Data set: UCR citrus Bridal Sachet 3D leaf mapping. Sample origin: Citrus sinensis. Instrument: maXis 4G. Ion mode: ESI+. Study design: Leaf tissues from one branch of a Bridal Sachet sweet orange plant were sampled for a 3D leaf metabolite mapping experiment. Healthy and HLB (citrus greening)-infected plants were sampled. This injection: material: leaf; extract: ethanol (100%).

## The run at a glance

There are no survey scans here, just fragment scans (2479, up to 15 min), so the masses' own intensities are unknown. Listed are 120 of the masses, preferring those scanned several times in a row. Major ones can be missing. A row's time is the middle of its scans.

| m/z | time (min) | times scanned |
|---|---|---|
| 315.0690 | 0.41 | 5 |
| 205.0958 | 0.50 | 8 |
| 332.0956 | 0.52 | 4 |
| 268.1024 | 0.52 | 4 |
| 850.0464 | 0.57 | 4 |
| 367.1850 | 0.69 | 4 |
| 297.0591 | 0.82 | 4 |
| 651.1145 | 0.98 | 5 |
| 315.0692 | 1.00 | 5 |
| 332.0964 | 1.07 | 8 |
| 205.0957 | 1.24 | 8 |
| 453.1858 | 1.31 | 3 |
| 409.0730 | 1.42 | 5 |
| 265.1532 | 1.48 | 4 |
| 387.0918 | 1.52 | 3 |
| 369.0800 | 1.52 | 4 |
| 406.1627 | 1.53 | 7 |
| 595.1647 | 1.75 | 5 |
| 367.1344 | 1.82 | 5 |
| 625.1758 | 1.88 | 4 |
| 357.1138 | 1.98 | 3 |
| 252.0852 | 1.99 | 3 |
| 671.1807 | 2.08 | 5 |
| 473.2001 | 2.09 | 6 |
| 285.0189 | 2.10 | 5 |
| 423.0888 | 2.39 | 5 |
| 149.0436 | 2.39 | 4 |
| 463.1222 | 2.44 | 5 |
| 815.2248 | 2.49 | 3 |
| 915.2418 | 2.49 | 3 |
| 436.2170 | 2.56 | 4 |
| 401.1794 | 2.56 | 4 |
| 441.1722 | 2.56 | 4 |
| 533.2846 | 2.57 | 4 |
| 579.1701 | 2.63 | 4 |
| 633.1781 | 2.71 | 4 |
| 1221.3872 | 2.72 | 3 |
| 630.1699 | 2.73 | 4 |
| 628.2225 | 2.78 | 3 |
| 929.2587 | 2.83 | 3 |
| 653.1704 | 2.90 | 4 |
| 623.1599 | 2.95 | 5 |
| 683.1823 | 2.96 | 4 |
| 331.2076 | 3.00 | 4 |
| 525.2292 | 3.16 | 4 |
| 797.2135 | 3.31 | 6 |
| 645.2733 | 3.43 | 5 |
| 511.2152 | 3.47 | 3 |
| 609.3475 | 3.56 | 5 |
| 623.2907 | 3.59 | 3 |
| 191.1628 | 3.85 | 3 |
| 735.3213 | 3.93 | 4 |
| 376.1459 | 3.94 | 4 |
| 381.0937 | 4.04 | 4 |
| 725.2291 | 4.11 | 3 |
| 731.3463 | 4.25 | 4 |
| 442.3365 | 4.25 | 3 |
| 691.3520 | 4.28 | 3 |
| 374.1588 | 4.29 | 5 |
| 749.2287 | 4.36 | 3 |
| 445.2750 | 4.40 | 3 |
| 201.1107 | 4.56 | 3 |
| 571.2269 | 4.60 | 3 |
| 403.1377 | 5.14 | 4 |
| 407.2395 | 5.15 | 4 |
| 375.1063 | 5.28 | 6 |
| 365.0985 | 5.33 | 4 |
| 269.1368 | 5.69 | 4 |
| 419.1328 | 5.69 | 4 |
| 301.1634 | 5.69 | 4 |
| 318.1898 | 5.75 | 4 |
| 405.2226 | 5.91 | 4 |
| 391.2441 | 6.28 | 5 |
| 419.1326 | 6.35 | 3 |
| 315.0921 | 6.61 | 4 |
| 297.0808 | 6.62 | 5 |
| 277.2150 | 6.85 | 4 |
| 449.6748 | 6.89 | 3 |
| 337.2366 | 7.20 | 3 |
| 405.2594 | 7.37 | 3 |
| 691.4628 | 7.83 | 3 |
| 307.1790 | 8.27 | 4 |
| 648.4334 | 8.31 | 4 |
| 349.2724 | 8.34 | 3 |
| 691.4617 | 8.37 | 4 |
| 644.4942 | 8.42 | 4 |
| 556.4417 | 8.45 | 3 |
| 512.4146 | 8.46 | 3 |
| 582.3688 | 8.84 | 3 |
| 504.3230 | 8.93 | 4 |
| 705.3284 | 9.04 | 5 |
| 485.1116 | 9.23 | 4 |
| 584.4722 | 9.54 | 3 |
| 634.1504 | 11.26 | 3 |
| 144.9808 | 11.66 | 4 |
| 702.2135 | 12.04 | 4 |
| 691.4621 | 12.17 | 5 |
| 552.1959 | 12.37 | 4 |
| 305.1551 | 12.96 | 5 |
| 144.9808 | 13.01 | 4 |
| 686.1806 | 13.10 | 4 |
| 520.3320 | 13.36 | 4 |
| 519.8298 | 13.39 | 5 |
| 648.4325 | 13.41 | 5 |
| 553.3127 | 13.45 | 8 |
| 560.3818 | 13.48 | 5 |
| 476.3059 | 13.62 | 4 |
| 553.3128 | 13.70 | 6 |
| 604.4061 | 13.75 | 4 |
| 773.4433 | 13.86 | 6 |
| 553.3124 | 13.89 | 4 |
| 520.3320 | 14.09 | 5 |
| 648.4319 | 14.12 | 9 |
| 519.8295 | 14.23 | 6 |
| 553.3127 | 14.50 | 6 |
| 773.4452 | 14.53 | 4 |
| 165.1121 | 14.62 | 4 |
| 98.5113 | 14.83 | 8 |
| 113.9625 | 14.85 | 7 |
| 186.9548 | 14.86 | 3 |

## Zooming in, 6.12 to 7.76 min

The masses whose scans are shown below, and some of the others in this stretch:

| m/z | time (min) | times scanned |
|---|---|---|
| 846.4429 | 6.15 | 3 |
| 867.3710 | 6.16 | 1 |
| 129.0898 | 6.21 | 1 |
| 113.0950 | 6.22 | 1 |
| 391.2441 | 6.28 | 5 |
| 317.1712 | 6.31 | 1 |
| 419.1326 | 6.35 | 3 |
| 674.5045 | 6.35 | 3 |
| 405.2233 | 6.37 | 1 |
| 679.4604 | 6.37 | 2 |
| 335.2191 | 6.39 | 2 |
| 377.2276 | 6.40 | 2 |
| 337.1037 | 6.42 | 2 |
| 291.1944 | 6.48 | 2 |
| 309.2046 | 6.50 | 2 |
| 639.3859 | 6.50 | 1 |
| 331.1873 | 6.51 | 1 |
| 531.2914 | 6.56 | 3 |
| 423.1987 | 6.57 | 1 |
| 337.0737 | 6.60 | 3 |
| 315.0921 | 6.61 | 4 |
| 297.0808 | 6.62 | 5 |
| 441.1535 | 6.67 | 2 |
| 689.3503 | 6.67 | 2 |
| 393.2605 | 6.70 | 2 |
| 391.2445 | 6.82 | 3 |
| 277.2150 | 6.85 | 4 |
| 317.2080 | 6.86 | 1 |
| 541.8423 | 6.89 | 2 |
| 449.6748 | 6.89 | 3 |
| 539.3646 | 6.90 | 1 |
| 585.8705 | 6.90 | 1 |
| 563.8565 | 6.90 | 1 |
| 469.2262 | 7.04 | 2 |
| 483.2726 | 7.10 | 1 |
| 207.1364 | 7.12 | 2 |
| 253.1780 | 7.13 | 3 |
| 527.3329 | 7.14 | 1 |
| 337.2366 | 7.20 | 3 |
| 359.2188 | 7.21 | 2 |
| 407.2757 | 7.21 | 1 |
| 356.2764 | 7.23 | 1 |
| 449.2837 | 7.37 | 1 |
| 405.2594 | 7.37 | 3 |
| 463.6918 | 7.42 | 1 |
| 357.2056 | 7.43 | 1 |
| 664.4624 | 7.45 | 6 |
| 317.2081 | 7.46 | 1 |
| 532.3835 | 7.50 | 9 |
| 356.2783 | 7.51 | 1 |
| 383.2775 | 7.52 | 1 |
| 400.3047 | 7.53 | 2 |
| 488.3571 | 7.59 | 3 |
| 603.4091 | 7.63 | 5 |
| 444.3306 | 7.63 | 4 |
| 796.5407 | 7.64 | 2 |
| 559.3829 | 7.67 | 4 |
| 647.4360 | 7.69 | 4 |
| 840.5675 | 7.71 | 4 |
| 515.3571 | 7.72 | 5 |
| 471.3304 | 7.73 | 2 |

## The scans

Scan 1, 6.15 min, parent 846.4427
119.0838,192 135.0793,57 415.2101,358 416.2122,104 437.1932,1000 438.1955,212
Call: Ion formula probably C48H64NO12+. This ion alone may not settle the call. Confidence 0.77.
Assigned peaks:
m/z 437.1932 C26H29O6+
m/z 415.2101 C24H31O6+
m/z 135.0793 C9H11O+
m/z 119.0838 C9H11+

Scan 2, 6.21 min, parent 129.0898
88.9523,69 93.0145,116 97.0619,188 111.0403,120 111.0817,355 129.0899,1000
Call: The ion is C7H13O2+. A better scan would help confirm this.

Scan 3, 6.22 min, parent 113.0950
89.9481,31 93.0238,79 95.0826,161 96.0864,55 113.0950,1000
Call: The ion is C7H13O+. A better scan would help confirm this.

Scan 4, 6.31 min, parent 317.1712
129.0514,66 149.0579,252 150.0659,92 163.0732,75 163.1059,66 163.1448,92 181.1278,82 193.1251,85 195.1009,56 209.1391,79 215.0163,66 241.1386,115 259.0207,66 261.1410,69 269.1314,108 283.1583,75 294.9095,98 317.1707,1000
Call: Ion formula probably C17H26NaO4+. A better scan would help confirm this.

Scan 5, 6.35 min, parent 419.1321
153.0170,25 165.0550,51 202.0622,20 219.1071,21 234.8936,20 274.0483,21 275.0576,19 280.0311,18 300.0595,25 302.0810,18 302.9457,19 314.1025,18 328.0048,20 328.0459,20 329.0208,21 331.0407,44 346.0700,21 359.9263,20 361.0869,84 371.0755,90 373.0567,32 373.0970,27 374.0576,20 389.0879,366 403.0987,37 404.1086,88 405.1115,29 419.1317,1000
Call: Likely formula C21H22O9 ([M+H]+, ion C21H23O9+). Confidence 1.00.
Assigned peaks:
m/z 419.1317 C21H23O9+ (precursor)
m/z 403.0987 C20H19O9+ (CH4 lost)
m/z 389.0879 C19H17O9+ (C2H6 lost)
m/z 371.0755 C19H15O8+
m/z 361.0869 C18H17O8+ (C3H6O lost)
m/z 331.0407 C16H11O8+ (C5H12O lost)
m/z 165.0550 C9H9O3+
m/z 153.0170 C7H5O4+
Candidates for C21H22O9 [M+H]+, with the chance of each:
COc1ccc(-c2oc3c(OC)c(OC)c(OC)c(O)c3c(=O)c2OC)cc1OC (0.27)
Natsudaidain, COc1ccc(-c2oc3c(OC)c(OC)c(OC)c(OC)c3c(=O)c2O)cc1OC (0.07)
7-Hydroxy-3,3',4',5,6,8-hexamethoxyflavone, COc1ccc(-c2oc3c(OC)c(O)c(OC)c(OC)c3c(=O)c2OC)cc1OC (0.04)
COc1ccc(-c2oc3c(O)c(OC)c(OC)c(OC)c3c(=O)c2OC)cc1OC (0.04)
none of these (0.58)

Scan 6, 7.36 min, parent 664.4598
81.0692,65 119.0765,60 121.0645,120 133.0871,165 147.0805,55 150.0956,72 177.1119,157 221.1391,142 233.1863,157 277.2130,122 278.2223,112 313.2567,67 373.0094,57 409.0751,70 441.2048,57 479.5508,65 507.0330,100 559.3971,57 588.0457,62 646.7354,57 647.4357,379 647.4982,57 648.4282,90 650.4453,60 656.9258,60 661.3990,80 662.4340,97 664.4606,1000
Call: Ion formula probably C34H66NO11+. A better scan would help confirm this.

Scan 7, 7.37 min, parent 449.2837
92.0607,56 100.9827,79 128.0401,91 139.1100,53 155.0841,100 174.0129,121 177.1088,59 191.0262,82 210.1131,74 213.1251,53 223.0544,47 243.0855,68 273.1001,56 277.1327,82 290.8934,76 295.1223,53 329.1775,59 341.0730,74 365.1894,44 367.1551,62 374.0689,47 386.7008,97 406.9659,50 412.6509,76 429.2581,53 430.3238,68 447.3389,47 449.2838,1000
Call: Ion formula probably C24H42NaO6+. This ion alone may not settle the call.

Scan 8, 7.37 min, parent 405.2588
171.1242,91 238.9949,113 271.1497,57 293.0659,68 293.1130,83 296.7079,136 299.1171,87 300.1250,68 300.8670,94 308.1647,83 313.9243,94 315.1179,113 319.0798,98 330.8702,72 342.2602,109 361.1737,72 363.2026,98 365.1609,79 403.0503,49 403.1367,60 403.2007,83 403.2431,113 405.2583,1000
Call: Ion formula probably C22H38NaO5+. This ion alone may not settle the call.

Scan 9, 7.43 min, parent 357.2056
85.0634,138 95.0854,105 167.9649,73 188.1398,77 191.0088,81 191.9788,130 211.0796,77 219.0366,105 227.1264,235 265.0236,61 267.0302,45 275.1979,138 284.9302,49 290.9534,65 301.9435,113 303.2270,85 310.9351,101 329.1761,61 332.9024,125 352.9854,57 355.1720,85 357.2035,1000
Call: By mass alone: 95.0854 C7H11+. Ranked ion formulas (unconfirmed): C22H29O4+, score 0.16.

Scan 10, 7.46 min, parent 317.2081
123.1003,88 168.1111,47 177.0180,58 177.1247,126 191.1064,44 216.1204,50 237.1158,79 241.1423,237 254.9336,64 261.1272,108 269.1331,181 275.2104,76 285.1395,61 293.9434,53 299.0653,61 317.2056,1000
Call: The ion is C18H30NaO3+. This ion alone may not settle the call.

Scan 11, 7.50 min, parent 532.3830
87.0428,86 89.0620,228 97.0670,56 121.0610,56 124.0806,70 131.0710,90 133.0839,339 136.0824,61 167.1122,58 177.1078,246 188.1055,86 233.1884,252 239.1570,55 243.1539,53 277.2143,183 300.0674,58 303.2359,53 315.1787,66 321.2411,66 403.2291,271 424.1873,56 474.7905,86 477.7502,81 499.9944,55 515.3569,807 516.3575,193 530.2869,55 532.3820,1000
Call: Ion formula probably C28H54NO8+. Confidence 0.58.
Assigned peaks:
m/z 532.3820 C28H54NO8+ (precursor)
m/z 515.3569 C28H51O8+ (NH3 lost)
m/z 403.2291 C20H35O8+
m/z 315.1787 C16H27O6+
m/z 277.2143 C18H29O2+
m/z 233.1884 C16H25O+
m/z 188.1055 C12H14NO+
m/z 131.0710 C6H11O3+
m/z 87.0428 C4H7O2+
Candidates for C28H50O8 [M+NH4]+, with the chance of each:
CCCCCCCCc1ccc(OCCOCCOCCOCCOCCOCCOCCO)cc1 (0.15)
none of these (0.85)

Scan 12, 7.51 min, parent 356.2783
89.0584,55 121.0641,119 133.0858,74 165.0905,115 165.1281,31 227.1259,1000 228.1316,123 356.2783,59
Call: [M+NH4]+ of C20H34O4; best candidate, uncertain: CC(C)(C)CC(C)(C)c1ccc(OCCOCCOCCO)cc1. Confidence 0.52.
Assigned peaks:
m/z 356.2783 C20H38NO4+ (precursor)
m/z 227.1259 C12H19O4+
m/z 165.0905 C10H13O2+
m/z 121.0641 C8H9O+
Candidates for C20H34O4 [M+NH4]+, with the chance of each:
CC(C)(C)CC(C)(C)c1ccc(OCCOCCOCCO)cc1 (0.52)
CCCCCC(C)(C)c1ccc(OCCOCCOCCO)cc1 (0.06)
none of these (0.42)

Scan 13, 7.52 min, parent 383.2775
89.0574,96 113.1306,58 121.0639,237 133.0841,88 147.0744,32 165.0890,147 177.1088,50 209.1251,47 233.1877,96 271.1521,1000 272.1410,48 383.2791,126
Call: Tentatively Triton X-45(n=4), CC(C)(C)CC(C)(C)c1ccc(OCCOCCOCCOCCO)cc1 or a related isomer (C22H38O5, [M+H]+). Confidence 0.52. Class: Benzene and substituted derivatives.
Assigned peaks:
m/z 383.2791 C22H39O5+ (precursor)
m/z 271.1521 C14H23O5+
m/z 233.1877 C16H25O+
m/z 165.0890 C10H13O2+
m/z 121.0639 C8H9O+
m/z 113.1306 C8H17+
Candidates for C22H38O5 [M+H]+, with the chance of each:
Triton X-45(n=4), CC(C)(C)CC(C)(C)c1ccc(OCCOCCOCCOCCO)cc1 (0.42)
CCCCCC(C)(C)c1ccc(OCCOCCOCCOCCO)cc1 (0.04)
none of these (0.54)

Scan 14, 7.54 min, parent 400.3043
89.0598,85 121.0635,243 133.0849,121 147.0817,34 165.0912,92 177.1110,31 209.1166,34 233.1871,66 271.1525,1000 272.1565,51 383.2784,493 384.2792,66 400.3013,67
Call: [M+NH4]+ of C22H38O5; best candidate, uncertain: Triton X-45(n=4), CC(C)(C)CC(C)(C)c1ccc(OCCOCCOCCOCCO)cc1. Confidence 0.68.
Assigned peaks:
m/z 400.3013 C22H42NO5+ (precursor)
m/z 383.2784 C22H39O5+ (NH3 lost)
m/z 271.1525 C14H23O5+
m/z 165.0912 C10H13O2+
m/z 121.0635 C8H9O+
Candidates for C22H38O5 [M+NH4]+, with the chance of each:
Triton X-45(n=4), CC(C)(C)CC(C)(C)c1ccc(OCCOCCOCCOCCO)cc1 (0.68)
CCCCCC(C)(C)c1ccc(OCCOCCOCCOCCO)cc1 (0.03)
none of these (0.29)

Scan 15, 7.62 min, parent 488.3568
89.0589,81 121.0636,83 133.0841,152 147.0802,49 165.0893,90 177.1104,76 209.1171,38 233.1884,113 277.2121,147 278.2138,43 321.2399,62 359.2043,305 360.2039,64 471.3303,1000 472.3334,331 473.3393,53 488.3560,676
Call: Likely CC(C)(C)CC(C)(C)c1ccc(OCCOCCOCCOCCOCCOCCO)cc1 (C26H46O7, [M+NH4]+). Confidence 0.76.
Assigned peaks:
m/z 488.3560 C26H50NO7+ (precursor)
m/z 471.3303 C26H47O7+ (NH3 lost)
m/z 359.2043 C18H31O7+ (*c1ccc(OCCOCCOCCOCCOCCOCCO)cc1)
m/z 233.1884 C16H25O+ (*CCOc1ccc(C(C)(C)CC(C)(C)C)cc1)
m/z 165.0893 C10H13O2+
m/z 147.0802 C10H11O+
m/z 121.0636 C8H9O+
Candidates for C26H46O7 [M+NH4]+, with the chance of each:
CC(C)(C)CC(C)(C)c1ccc(OCCOCCOCCOCCOCCOCCO)cc1 (0.76)
none of these (0.24)

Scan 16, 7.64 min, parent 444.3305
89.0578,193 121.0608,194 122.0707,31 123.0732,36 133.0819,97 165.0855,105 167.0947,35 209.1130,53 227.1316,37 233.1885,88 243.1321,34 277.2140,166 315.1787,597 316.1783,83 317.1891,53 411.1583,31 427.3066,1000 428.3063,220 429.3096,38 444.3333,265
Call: Likely CC(C)(C)CC(C)(C)c1ccc(OCCOCCOCCOCCOCCO)cc1 (C24H42O6, [M+NH4]+). Confidence 0.72. Class: Benzene and substituted derivatives. A better scan would help confirm this.
Assigned peaks:
m/z 444.3333 C24H46NO6+ (precursor)
m/z 427.3066 C24H43O6+ (NH3 lost)
m/z 315.1787 C16H27O6+ (*c1ccc(OCCOCCOCCOCCOCCO)cc1)
m/z 233.1885 C16H25O+ (*CCOc1ccc(C(C)(C)CC(C)(C)C)cc1)
Candidates for C24H42O6 [M+NH4]+, with the chance of each:
CC(C)(C)CC(C)(C)c1ccc(OCCOCCOCCOCCOCCO)cc1 (0.72)
none of these (0.28)

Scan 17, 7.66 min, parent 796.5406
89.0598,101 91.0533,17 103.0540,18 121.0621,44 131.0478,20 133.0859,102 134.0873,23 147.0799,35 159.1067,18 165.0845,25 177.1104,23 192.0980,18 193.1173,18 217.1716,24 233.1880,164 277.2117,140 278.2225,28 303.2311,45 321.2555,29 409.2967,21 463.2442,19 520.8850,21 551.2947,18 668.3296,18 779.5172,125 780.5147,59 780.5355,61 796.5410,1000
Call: Ion formula probably C40H78NO14+. Confidence 0.59.
Assigned peaks:
m/z 796.5410 C40H78NO14+ (precursor)
m/z 780.5147 C39H74NO14+ (CH4 lost)
m/z 779.5172 C40H75O14+ (NH3 lost)
m/z 321.2555 C24H33+
m/z 303.2311 C20H31O2+
m/z 233.1880 C16H25O+
m/z 177.1104 C8H17O4+
m/z 147.0799 C10H11O+
m/z 133.0859 C6H13O3+
m/z 131.0478 C9H7O+
m/z 103.0540 C8H7+
m/z 91.0533 C7H7+
m/z 89.0598 C4H9O2+
Candidates for C40H74O14 [M+NH4]+, with the chance of each:
Triton X-100.13, CC(C)(C)CC(C)(C)c1ccc(OCCOCCOCCOCCOCCOCCOCCOCCOCCOCCOCCOCCOCCO)cc1 (0.18)
CCCCCCCCc1ccc(OCCOCCOCCOCCOCCOCCOCCOCCOCCOCCOCCOCCOCCO)cc1 (0.10)
none of these (0.72)

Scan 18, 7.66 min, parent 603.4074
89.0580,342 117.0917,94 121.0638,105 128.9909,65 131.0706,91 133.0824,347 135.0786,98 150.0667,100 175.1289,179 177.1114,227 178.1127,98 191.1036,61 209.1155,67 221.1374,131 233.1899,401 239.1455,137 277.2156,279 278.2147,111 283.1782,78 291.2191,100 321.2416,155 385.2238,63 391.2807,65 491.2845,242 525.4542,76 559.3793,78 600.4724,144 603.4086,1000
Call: Likely formula C32H58O10 ([M+H]+, ion C32H59O10+). A better scan would help confirm this. Confidence 0.89.
Assigned peaks:
m/z 603.4086 C32H59O10+ (precursor)
m/z 559.3793 C30H55O9+ (C2H4O lost)
m/z 491.2845 C24H43O10+
m/z 385.2238 C20H33O7+
m/z 321.2416 C20H33O3+
m/z 277.2156 C18H29O2+
m/z 233.1899 C16H25O+
m/z 221.1374 C10H21O5+
m/z 209.1155 C12H17O3+
m/z 177.1114 C8H17O4+
m/z 135.0786 C9H11O+
m/z 131.0706 C6H11O3+
m/z 121.0638 C8H9O+
m/z 117.0917 C6H13O2+
m/z 89.0580 C4H9O2+
Candidates for C32H58O10 [M+H]+, with the chance of each:
Igepal CA, CC(C)(C)CC(C)(C)c1ccc(OCCOCCOCCOCCOCCOCCOCCOCCOCCO)cc1 (0.21)
none of these (0.79)

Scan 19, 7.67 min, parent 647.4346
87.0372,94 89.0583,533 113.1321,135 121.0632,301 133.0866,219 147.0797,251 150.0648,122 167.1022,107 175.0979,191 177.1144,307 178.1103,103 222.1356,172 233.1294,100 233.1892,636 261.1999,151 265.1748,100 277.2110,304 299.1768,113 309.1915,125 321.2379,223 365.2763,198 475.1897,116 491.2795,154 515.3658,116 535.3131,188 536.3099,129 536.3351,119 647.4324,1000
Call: Ion formula probably C34H63O11+. A better scan would help confirm this.

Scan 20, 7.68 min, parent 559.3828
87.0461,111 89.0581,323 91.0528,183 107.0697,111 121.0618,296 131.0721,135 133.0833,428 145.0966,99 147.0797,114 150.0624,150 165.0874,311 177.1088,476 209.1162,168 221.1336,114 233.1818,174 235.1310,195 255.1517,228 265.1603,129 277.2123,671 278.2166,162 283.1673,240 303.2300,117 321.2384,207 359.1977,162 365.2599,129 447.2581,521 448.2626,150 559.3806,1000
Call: Ion formula probably C30H55O9+. A better scan would help confirm this.

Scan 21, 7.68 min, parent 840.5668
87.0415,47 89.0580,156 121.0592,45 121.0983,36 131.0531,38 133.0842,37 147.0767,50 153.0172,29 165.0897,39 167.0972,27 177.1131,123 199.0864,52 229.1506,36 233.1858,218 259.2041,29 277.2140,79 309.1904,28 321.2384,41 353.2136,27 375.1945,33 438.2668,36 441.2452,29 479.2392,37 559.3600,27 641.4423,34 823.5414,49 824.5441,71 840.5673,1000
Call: Likely formula C42H78O15 ([M+NH4]+, ion C42H82NO15+). A better scan would help confirm this. Confidence 0.87.
Assigned peaks:
m/z 840.5673 C42H82NO15+ (precursor)
m/z 823.5414 C42H79O15+ (NH3 lost)
m/z 641.4423 C32H65O12+
m/z 441.2452 C23H37O8+
m/z 438.2668 C20H40NO9+
m/z 375.1945 C25H27O3+
m/z 353.2136 C16H33O8+
m/z 321.2384 C20H33O3+
m/z 309.1904 C14H29O7+
m/z 277.2140 C18H29O2+
m/z 259.2041 C18H27O+
m/z 177.1131 C8H17O4+
m/z 165.0897 C10H13O2+
m/z 153.0172 C7H5O4+
m/z 133.0842 C6H13O3+
m/z 89.0580 C4H9O2+
Candidates for C42H78O15 [M+NH4]+, with the chance of each:
Triton X-100.14, CC(C)(C)CC(C)(C)c1ccc(OCCOCCOCCOCCOCCOCCOCCOCCOCCOCCOCCOCCOCCOCCO)cc1 (0.30)
CCCCCCCCc1ccc(OCCOCCOCCOCCOCCOCCOCCOCCOCCOCCOCCOCCOCCOCCO)cc1 (0.09)
none of these (0.61)

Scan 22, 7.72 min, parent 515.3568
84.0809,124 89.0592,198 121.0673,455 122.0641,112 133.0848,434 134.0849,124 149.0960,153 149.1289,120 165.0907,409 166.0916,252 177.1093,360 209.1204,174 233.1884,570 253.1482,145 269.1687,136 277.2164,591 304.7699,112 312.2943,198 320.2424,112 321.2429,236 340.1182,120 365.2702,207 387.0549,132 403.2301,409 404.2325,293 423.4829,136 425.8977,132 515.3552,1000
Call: By mass alone: 89.0592 C4H9O2+, 84.0809 C5H10N+.

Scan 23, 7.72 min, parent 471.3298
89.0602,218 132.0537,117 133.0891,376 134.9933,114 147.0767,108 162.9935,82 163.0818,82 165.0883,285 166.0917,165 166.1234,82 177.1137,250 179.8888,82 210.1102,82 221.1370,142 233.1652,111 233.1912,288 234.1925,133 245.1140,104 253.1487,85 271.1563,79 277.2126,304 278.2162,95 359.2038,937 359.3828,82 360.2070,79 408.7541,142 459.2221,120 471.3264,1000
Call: Ion formula probably C26H47O7+. A better scan would help confirm this. Confidence 0.82.
Assigned peaks:
m/z 471.3264 C26H47O7+ (precursor)
m/z 359.2038 C18H31O7+
m/z 277.2126 C18H29O2+
m/z 245.1140 C15H17O3+
m/z 233.1912 C16H25O+
m/z 134.9933 C3H3O6+
Candidates for C26H46O7 [M+H]+, with the chance of each:
CC(C)(C)CC(C)(C)c1ccc(OCCOCCOCCOCCOCCOCCO)cc1 (0.15)
CCCCCCCCc1ccc(OCCOCCOCCOCCOCCOCCO)cc1 (0.07)
CCCCCCCCOCCOCCOCCOCCOCCOCCOc1ccccc1 (0.05)
CC(C)CCCCCc1ccccc1OCCOCCOCCOCCOCCOCCO (0.04)
none of these (0.69)

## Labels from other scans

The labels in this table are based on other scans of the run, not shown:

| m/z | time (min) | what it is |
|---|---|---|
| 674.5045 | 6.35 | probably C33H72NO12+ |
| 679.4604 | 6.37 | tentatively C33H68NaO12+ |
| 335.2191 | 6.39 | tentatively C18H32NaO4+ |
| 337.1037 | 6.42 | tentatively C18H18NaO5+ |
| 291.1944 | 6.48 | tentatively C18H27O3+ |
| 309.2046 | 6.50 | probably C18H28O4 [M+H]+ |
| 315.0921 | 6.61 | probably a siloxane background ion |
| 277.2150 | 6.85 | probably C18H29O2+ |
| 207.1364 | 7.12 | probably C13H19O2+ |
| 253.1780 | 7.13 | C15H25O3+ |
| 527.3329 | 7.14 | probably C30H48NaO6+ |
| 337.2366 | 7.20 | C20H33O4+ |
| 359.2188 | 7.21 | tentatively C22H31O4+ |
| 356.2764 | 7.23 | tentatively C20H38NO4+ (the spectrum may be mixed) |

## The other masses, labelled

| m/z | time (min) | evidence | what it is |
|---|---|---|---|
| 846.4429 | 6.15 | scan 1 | tentatively C48H64NO12+ |
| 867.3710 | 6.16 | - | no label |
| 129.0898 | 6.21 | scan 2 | probably C7H13O2+ |
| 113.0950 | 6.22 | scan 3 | probably C7H13O+ |
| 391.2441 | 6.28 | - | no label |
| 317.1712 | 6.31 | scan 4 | tentatively C17H26NaO4+ |
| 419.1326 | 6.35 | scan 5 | probably C21H22O9 [M+H]+ |
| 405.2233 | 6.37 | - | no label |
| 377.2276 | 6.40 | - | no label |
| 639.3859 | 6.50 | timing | probably [2M+Na]+ of the molecule that gives 309.2046 (C18H28O4) |
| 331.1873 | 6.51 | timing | probably [M+Na]+ of the molecule that gives 309.2046 (C18H28O4) |
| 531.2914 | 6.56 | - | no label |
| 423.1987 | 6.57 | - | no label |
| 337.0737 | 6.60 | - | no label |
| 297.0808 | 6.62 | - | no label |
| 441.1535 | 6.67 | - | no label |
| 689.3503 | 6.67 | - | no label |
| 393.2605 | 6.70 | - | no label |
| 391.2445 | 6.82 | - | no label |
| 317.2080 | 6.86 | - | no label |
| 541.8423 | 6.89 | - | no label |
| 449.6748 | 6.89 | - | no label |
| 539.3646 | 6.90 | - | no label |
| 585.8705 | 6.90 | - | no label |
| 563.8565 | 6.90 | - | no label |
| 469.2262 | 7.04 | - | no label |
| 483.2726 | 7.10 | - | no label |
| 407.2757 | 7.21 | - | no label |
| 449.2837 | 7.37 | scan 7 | tentatively C24H42NaO6+ |
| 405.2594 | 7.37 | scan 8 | tentatively C22H38NaO5+ |
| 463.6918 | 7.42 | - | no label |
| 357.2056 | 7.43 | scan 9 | no label |
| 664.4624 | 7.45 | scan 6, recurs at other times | tentatively C34H66NO11+ (perhaps background, or a peak's tail) |
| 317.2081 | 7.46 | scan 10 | probably C18H30NaO3+ |
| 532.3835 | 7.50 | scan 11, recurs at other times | tentatively C28H54NO8+ (perhaps background, or a peak's tail) |
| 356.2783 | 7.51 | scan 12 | tentatively CC(C)(C)CC(C)(C)c1ccc(OCCOCCOCCO)cc1, C20H34O4 [M+NH4]+, usually a lab contaminant |
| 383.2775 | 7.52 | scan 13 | tentatively Triton X-45(n=4) or an isomer, C22H38O5 [M+H]+, usually a lab contaminant |
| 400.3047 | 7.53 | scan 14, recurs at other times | tentatively Triton X-45(n=4), C22H38O5 [M+NH4]+, usually a lab contaminant (perhaps background, or a peak's tail) |
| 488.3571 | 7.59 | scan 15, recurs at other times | likely CC(C)(C)CC(C)(C)c1ccc(OCCOCCOCCOCCOCCOCCO)cc1, C26H46O7 [M+NH4]+, usually a lab contaminant (perhaps background, or a peak's tail) |
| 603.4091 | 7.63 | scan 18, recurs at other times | probably C32H58O10 [M+H]+ (perhaps background, or a peak's tail) |
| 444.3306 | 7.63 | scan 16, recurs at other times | likely CC(C)(C)CC(C)(C)c1ccc(OCCOCCOCCOCCOCCO)cc1, C24H42O6 [M+NH4]+, usually a lab contaminant (perhaps background, or a peak's tail) |
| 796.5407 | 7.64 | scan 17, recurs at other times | tentatively C40H78NO14+ (perhaps background, or a peak's tail) |
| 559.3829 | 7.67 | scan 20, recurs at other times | tentatively C30H55O9+ (perhaps background, or a peak's tail) |
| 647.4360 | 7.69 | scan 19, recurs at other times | tentatively C34H63O11+ (perhaps background, or a peak's tail) |
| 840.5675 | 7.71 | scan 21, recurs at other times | probably C42H78O15 [M+NH4]+ (perhaps background, or a peak's tail) |
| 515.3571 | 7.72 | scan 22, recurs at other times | no label (perhaps background, or a peak's tail) |
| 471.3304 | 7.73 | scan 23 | tentatively C26H47O7+ |

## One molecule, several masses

- At 6.50 min, 3 masses probably come from one molecule, C18H28O4: 309.2046 [M+H]+, 331.1873 [M+Na]+ and 639.3859 [2M+Na]+.